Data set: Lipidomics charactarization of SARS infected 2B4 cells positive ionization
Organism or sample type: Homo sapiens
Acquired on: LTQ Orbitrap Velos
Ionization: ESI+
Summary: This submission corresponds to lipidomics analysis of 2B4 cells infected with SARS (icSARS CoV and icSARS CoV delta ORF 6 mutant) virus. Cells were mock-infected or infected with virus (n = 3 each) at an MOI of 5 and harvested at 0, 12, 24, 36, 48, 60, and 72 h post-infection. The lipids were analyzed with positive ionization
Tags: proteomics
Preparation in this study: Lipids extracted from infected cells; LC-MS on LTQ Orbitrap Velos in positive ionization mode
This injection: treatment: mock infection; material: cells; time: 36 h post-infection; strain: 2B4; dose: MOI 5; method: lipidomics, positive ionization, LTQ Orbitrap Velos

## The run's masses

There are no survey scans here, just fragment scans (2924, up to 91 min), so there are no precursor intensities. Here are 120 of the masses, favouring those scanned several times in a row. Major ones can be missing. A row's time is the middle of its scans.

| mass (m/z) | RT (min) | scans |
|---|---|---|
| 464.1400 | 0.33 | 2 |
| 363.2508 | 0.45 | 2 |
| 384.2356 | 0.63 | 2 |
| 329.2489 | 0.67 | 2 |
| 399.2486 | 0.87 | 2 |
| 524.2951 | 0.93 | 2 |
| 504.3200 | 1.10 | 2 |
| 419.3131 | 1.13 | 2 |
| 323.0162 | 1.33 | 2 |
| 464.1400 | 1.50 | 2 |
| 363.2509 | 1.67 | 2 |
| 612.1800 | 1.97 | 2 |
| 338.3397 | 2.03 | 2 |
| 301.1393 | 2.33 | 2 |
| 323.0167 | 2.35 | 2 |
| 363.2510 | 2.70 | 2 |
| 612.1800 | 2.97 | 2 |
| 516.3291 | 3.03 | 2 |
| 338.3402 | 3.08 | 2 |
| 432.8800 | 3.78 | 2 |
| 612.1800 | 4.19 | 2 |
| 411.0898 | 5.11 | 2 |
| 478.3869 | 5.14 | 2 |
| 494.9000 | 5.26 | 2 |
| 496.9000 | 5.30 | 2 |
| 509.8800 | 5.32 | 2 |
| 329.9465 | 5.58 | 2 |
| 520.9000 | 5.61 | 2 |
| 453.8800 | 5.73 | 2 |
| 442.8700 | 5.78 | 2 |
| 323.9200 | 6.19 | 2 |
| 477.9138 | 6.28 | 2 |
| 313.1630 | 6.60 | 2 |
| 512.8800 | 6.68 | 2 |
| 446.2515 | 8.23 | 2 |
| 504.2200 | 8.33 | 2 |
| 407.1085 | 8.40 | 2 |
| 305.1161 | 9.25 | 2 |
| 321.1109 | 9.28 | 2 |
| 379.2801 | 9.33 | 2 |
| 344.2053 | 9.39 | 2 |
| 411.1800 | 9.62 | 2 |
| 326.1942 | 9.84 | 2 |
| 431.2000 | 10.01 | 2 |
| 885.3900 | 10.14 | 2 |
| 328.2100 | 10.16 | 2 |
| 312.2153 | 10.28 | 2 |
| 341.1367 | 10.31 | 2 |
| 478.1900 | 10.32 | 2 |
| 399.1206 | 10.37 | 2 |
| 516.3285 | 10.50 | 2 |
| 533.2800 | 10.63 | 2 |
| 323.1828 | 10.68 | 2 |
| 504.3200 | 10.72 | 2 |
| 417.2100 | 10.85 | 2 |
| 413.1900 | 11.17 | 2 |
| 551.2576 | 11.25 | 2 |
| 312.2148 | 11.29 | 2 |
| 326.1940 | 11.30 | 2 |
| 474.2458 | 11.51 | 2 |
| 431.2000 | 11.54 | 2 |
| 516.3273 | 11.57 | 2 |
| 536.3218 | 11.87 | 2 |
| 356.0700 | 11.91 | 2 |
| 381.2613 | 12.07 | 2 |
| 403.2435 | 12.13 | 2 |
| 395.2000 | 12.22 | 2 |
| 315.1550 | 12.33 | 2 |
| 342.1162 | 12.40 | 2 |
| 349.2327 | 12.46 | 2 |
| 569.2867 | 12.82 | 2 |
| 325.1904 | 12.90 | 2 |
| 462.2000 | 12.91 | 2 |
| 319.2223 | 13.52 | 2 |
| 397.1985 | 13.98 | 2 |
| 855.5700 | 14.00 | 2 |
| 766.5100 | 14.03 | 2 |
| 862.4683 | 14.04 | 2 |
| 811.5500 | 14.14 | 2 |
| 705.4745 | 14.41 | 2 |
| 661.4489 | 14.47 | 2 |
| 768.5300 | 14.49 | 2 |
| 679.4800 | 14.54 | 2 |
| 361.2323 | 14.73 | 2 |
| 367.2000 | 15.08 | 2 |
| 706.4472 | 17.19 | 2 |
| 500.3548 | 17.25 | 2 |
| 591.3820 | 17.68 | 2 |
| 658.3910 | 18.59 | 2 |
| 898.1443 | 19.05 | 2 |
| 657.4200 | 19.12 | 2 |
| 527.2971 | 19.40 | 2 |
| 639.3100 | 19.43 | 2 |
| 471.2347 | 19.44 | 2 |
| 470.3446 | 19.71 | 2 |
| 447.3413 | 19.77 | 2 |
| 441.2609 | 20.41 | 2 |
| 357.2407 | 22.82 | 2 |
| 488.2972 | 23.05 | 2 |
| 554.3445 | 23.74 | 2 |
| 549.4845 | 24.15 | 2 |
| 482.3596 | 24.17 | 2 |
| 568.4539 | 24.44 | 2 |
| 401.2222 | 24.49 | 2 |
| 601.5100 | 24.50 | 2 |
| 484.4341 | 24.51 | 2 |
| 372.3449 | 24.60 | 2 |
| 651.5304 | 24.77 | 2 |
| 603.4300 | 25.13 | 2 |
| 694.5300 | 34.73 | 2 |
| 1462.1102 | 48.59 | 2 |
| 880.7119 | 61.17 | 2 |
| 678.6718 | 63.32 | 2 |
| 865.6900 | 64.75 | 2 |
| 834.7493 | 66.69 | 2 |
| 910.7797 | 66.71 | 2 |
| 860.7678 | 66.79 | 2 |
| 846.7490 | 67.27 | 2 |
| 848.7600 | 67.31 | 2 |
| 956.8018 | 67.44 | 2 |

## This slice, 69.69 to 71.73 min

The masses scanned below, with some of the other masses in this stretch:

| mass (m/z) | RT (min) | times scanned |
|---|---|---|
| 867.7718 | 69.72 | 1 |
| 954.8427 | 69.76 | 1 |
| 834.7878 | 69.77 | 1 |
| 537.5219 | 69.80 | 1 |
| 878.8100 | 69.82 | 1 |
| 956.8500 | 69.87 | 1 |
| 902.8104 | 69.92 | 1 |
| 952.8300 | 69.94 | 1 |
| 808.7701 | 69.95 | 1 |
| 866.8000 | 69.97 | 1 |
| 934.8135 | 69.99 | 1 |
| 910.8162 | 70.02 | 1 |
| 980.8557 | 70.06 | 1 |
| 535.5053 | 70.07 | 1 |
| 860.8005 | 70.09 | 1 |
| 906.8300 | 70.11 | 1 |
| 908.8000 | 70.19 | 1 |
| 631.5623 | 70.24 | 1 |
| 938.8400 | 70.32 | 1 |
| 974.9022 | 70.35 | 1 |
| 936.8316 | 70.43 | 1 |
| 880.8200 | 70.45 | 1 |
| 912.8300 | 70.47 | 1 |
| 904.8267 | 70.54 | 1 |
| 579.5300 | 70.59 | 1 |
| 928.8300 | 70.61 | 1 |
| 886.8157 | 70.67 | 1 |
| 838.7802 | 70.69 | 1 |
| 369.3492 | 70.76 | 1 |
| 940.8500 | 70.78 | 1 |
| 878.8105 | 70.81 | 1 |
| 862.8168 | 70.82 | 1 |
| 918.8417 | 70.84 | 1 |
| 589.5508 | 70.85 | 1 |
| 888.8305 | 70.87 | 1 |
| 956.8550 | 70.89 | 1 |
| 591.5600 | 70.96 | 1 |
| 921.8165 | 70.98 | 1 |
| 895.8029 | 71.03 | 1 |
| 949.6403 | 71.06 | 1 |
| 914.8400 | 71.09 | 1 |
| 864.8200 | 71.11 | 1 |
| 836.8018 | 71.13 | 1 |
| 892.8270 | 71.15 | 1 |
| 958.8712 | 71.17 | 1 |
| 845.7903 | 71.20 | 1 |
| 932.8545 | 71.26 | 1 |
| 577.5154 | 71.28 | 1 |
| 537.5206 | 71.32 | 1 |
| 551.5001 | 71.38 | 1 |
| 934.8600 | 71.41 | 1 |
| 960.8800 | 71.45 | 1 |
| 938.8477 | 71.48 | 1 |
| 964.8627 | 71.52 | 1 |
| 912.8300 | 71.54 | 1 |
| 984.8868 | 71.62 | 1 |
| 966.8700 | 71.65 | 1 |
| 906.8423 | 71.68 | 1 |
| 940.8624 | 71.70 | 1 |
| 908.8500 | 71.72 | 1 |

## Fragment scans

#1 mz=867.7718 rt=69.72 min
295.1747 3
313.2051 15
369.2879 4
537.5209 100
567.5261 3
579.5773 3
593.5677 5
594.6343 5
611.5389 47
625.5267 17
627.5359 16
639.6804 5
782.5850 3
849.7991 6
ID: Likely formula C57H102O5 ([M+H]+, ion C57H103O5+). Class: Glycerolipids.
Peaks: m/z 639.6804 C46H87+ | m/z 627.5359 C41H71O4+ | m/z 611.5389 C41H71O3+ | m/z 537.5209 C35H69O3+

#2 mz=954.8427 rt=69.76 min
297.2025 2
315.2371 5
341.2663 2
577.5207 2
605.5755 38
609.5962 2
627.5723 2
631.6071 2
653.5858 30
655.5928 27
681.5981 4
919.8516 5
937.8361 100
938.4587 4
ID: Best ion formula, uncertain: C61H112NO6+. This scan alone may not settle the call.
Peaks: m/z 937.8361 C61H111NO5+• | m/z 681.5981 C42H81O6+ | m/z 653.5858 C44H77O3+

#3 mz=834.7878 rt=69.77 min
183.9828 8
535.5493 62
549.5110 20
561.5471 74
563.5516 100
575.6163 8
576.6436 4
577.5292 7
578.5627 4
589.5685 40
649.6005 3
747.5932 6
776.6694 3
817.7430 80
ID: Best ion formula, uncertain: C53H104NO5+.

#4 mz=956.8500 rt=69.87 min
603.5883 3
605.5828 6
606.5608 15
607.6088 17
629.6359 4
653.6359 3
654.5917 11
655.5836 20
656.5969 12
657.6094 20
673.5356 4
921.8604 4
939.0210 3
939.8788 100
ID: Best ion formula, uncertain: C61H112NO6+. What was isolated is the M+2 isotope of that ion.

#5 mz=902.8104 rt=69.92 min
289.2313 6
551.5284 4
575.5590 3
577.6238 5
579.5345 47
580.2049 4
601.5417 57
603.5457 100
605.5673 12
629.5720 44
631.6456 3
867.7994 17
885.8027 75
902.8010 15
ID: Composition C57H108NO6+; not identified further. Class: Glycerolipids.
Peaks: m/z 867.7994 C57H105NO4+• | m/z 601.5417 C39H71NO3+• | m/z 579.5345 C37H71O4+ | m/z 577.6238 C40H81O+

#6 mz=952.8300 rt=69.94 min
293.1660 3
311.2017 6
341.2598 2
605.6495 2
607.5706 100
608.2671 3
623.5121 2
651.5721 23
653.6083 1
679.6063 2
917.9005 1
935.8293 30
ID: Best ion formula, uncertain: C61H110NO6+. This scan alone may not settle the call.

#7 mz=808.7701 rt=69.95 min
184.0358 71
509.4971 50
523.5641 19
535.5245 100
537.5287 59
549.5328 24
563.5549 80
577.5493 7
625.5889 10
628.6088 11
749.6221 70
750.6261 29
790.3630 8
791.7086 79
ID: Best ion formula, uncertain: C51H102NO5+. This scan alone may not settle the call.

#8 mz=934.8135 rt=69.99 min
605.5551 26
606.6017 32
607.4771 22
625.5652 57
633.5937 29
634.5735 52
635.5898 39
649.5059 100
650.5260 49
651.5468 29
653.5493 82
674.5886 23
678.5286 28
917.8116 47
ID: Best ion formula, uncertain: C61H108NO5+. Another ion of the same compound would help confirm this.
Peaks: m/z 917.8116 C61H107NO4+• | m/z 653.5493 C43H73O4+ | m/z 650.5260 C43H70O4+• | m/z 649.5059 C42H67NO4+• | m/z 635.5898 C41H79O4+ | m/z 634.5735 C40H76NO4+ | m/z 633.5937 C45H77O+

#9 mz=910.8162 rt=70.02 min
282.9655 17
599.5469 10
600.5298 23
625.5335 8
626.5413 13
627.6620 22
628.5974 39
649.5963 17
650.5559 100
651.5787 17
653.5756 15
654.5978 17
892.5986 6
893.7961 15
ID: Best ion formula, uncertain: C59H108NO5+. This scan alone may not settle the call.
Peaks: m/z 893.7961 C59H105O5+ | m/z 654.5978 C40H80NO5+ | m/z 650.5559 C44H74O3+• | m/z 628.5974 C42H78NO2+ | m/z 600.5298 C39H70NO3+

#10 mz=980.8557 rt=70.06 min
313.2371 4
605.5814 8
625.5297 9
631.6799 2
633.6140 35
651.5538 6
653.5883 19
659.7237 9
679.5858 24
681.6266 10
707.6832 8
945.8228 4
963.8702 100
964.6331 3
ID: Best ion formula, uncertain: C63H114NO6+. This scan alone may not settle the call.

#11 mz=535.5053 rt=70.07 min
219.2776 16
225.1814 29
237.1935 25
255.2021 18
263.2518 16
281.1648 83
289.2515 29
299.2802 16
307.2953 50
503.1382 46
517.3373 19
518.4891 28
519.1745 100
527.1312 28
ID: Not annotated.

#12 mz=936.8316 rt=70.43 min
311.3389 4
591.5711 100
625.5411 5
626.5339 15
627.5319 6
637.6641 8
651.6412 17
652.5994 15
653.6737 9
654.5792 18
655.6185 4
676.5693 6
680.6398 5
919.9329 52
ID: Best ion formula, uncertain: C61H110NO5+. This scan alone may not settle the call.
Peaks: m/z 655.6185 C41H83O5+ | m/z 654.5792 C43H76NO3+ | m/z 653.6737 C43H89O3+ | m/z 652.5994 C44H78NO2+ | m/z 651.6412 C46H83O+ | m/z 637.6641 C46H85+ | m/z 627.5319 C41H71O4+

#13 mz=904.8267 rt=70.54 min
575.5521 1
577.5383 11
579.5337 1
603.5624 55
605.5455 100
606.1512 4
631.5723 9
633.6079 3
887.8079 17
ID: Likely formula C57H106O6 ([M+NH4]+, ion C57H110NO6+). This scan alone may not settle the call.
Peaks: m/z 887.8079 C57H107O6+ | m/z 605.5455 C39H73O4+

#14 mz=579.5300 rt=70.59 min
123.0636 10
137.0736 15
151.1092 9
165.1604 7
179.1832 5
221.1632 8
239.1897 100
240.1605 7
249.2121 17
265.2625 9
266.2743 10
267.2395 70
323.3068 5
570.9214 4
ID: Composition C37H71O4+; not identified further. This scan alone may not settle the call.

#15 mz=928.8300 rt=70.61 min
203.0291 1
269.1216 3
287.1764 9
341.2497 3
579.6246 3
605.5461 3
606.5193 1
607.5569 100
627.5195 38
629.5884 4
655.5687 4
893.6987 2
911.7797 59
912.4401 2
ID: Composition C59H110NO6+; not identified further. This scan alone may not settle the call.

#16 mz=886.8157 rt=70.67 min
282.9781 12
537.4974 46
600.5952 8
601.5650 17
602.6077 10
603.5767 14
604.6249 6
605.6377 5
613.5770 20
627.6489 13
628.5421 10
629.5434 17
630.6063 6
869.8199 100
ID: Best ion formula, uncertain: C57H108NO5+.
Peaks: m/z 869.8199 C57H107NO4+• | m/z 629.5434 C41H73O4+
Ranked candidates for C57H107NO5 [M+H]+: 0.08 CCCCCCCCC=CCCCCCCCCCCCC(=O)OCCCCCCCCCC=CCCCCCCCC(=O)NC(CO)C(O)C=CCCCCCCCCCCC | 0.07 CCCCCCCCC=CCCCCCCCCCCCC(=O)OCCCCCCC=CCCCCCCCCCC(=O)NC(CO)C(O)C=CCCCCCCCCCCCC | 0.04 CCCCCCCCCCC=CC(O)C(CO)NC(=O)CCCCCCCCCC=CCC=CCCCCCCCCCCCOC(=O)CCCCCCCCCCCCCCC | 0.04 CCCCCCCCCC=CCCCCCCCC(=O)OCCCCCCCCCC=CCCCCCCCC(=O)NC(CO)C(O)C=CCCCCCCCCCCCCCC | 0.04 CCCCCCC=CCCCCCCCC(=O)OCCCCCCCCCCCCCC=CCCCCCCCCCC(=O)NC(CO)C(O)C=CCCCCCCCCCCC | 0.73 none of these

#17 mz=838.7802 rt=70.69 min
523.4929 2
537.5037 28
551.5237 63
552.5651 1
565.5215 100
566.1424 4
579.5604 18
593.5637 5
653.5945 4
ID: Composition C52H104NO6+; not identified further.

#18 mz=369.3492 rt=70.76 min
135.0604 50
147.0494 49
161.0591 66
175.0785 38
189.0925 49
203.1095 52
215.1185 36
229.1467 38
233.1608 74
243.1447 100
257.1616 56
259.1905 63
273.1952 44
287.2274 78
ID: Composition C27H45+; not identified further. This scan alone may not settle the call. Much of the strong signal is not assigned to this ion.

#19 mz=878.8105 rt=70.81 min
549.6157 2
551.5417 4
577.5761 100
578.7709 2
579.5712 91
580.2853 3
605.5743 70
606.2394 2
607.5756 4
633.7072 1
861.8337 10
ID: Composition C55H108NO6+; not identified further. This scan alone may not settle the call.
Peaks: m/z 579.5712 C38H75O3+

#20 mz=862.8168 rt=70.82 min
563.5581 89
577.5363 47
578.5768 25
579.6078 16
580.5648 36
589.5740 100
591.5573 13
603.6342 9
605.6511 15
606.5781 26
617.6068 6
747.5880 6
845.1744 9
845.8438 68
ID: Best ion formula, uncertain: C55H108NO5+.
Peaks: m/z 606.5781 C39H76NO3+ | m/z 580.5648 C37H74NO3+ | m/z 579.6078 C39H79O2+

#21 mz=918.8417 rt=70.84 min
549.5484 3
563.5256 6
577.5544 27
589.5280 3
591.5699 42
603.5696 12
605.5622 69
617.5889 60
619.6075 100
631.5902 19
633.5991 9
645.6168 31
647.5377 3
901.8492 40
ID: Composition C58H112NO6+; not identified further.

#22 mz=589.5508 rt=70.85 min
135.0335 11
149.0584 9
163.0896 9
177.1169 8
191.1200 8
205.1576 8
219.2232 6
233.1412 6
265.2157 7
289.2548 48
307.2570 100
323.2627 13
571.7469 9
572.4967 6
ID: Best ion formula, uncertain: C39H73O3+. This scan alone may not settle the call. Much of the strong signal is not assigned to this ion.

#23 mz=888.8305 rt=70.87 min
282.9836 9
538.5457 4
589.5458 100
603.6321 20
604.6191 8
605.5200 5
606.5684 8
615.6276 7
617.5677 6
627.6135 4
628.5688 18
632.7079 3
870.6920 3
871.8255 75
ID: Best ion formula, uncertain: C57H110NO5+. This scan alone may not settle the call.

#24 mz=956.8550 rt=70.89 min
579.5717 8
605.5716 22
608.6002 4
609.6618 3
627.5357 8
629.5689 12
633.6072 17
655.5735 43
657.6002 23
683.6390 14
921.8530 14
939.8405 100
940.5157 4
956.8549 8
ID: Best ion formula, uncertain: C61H114NO6+.

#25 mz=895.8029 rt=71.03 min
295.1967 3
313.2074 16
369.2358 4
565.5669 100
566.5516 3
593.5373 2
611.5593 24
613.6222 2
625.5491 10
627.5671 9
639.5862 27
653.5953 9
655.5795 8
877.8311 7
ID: Likely formula C59H106O5 ([M+H]+, ion C59H107O5+). This scan alone may not settle the call.
Peaks: m/z 639.5862 C40H79O5+ | m/z 627.5671 C42H75O3+ | m/z 625.5491 C42H73O3+ | m/z 611.5593 C38H75O5+ | m/z 565.5669 C41H73+

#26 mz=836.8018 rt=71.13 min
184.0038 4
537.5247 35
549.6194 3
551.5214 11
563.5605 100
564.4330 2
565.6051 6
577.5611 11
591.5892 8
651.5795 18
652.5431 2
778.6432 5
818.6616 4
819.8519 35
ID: Best ion formula, uncertain: C53H106NO5+. This scan alone may not settle the call.
Peaks: m/z 537.5247 C35H69O3+

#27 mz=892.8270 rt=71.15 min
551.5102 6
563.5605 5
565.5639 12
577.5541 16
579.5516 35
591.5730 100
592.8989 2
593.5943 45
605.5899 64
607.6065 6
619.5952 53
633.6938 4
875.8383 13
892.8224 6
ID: Composition C56H110NO6+; not identified further. This scan alone may not settle the call.

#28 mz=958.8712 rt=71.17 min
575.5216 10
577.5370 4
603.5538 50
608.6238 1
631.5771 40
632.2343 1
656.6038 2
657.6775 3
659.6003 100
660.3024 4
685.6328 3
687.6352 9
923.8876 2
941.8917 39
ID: Best ion formula, uncertain: C61H116NO6+.
Peaks: m/z 603.5538 C36H75O6+ | m/z 575.5216 C34H71O6+

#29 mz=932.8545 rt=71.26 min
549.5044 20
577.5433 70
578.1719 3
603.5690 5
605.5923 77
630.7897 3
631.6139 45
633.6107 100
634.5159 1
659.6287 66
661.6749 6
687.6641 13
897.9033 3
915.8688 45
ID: Best ion formula, uncertain: C59H114NO6+.
Peaks: m/z 687.6641 C46H87O3+ | m/z 659.6287 C44H83O3+ | m/z 633.6107 C42H81O3+ | m/z 603.5690 C40H75O3+

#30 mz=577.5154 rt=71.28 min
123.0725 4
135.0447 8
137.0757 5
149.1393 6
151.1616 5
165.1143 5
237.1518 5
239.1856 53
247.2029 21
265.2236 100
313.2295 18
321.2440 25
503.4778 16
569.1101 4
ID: Best ion formula, uncertain: C37H69O4+. This scan alone may not settle the call.

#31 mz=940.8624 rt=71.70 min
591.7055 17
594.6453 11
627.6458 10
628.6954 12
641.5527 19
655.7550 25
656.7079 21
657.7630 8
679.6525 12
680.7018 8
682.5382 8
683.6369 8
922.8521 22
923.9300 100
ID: Best ion formula, uncertain: C61H114NO5+.

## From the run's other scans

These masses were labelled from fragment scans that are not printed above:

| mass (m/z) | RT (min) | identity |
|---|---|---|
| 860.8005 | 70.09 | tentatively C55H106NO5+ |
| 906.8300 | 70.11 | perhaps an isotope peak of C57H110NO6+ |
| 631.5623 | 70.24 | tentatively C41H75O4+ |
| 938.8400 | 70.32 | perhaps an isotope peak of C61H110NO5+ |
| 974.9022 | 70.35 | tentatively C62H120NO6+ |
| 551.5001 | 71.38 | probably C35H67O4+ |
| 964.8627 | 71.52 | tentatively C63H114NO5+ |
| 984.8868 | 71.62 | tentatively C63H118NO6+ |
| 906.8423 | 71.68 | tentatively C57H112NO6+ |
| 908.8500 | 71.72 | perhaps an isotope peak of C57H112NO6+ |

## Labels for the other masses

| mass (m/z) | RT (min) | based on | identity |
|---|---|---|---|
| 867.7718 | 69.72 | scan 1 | probably C57H102O5 [M+H]+ |
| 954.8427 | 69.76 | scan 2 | tentatively C61H112NO6+ |
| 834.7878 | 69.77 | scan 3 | tentatively C53H104NO5+ |
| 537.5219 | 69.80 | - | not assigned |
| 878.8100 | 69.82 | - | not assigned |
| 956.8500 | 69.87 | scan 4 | perhaps an isotope peak of C61H112NO6+ |
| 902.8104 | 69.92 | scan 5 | C57H108NO6+ |
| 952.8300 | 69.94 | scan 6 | tentatively C61H110NO6+ |
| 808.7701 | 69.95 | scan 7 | tentatively C51H102NO5+ |
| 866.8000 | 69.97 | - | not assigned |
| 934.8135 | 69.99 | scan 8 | tentatively C61H108NO5+ |
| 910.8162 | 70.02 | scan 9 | tentatively C59H108NO5+ |
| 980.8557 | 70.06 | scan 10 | tentatively C63H114NO6+ |
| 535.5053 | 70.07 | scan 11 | not assigned |
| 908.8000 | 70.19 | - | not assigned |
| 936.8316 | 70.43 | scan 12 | tentatively C61H110NO5+ |
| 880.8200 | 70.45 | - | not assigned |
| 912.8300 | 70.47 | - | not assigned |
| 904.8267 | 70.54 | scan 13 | probably C57H106O6 [M+NH4]+ |
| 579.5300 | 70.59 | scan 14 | probably C37H71O4+ |
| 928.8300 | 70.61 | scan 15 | probably C59H110NO6+ |
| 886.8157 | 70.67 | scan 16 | tentatively C57H108NO5+ |
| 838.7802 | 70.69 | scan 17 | probably C52H104NO6+ |
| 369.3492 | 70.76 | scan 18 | probably C27H45+ (the spectrum may be mixed) |
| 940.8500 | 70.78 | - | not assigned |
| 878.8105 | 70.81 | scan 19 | probably C55H108NO6+ |
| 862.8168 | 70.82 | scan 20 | tentatively C55H108NO5+ |
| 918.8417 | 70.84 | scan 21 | probably C58H112NO6+ |
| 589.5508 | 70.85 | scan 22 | tentatively C39H73O3+ (the spectrum may be mixed) |
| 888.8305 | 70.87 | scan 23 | tentatively C57H110NO5+ |
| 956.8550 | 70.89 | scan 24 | tentatively C61H114NO6+ |
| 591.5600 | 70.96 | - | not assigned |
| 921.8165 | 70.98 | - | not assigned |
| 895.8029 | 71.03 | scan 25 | probably C59H106O5 [M+H]+ |
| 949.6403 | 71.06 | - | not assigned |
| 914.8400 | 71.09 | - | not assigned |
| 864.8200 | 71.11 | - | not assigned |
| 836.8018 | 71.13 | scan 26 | tentatively C53H106NO5+ |
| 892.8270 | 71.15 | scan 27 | probably C56H110NO6+ |
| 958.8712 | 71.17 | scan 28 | tentatively C61H116NO6+ |
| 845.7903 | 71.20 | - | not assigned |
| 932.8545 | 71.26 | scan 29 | tentatively C59H114NO6+ |
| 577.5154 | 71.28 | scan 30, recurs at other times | tentatively C37H69O4+ (perhaps background, or a peak's tail) |
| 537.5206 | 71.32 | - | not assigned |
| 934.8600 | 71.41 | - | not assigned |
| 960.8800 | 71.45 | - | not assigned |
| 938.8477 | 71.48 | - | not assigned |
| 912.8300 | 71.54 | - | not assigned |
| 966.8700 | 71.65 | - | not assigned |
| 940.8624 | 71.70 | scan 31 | tentatively C61H114NO5+ |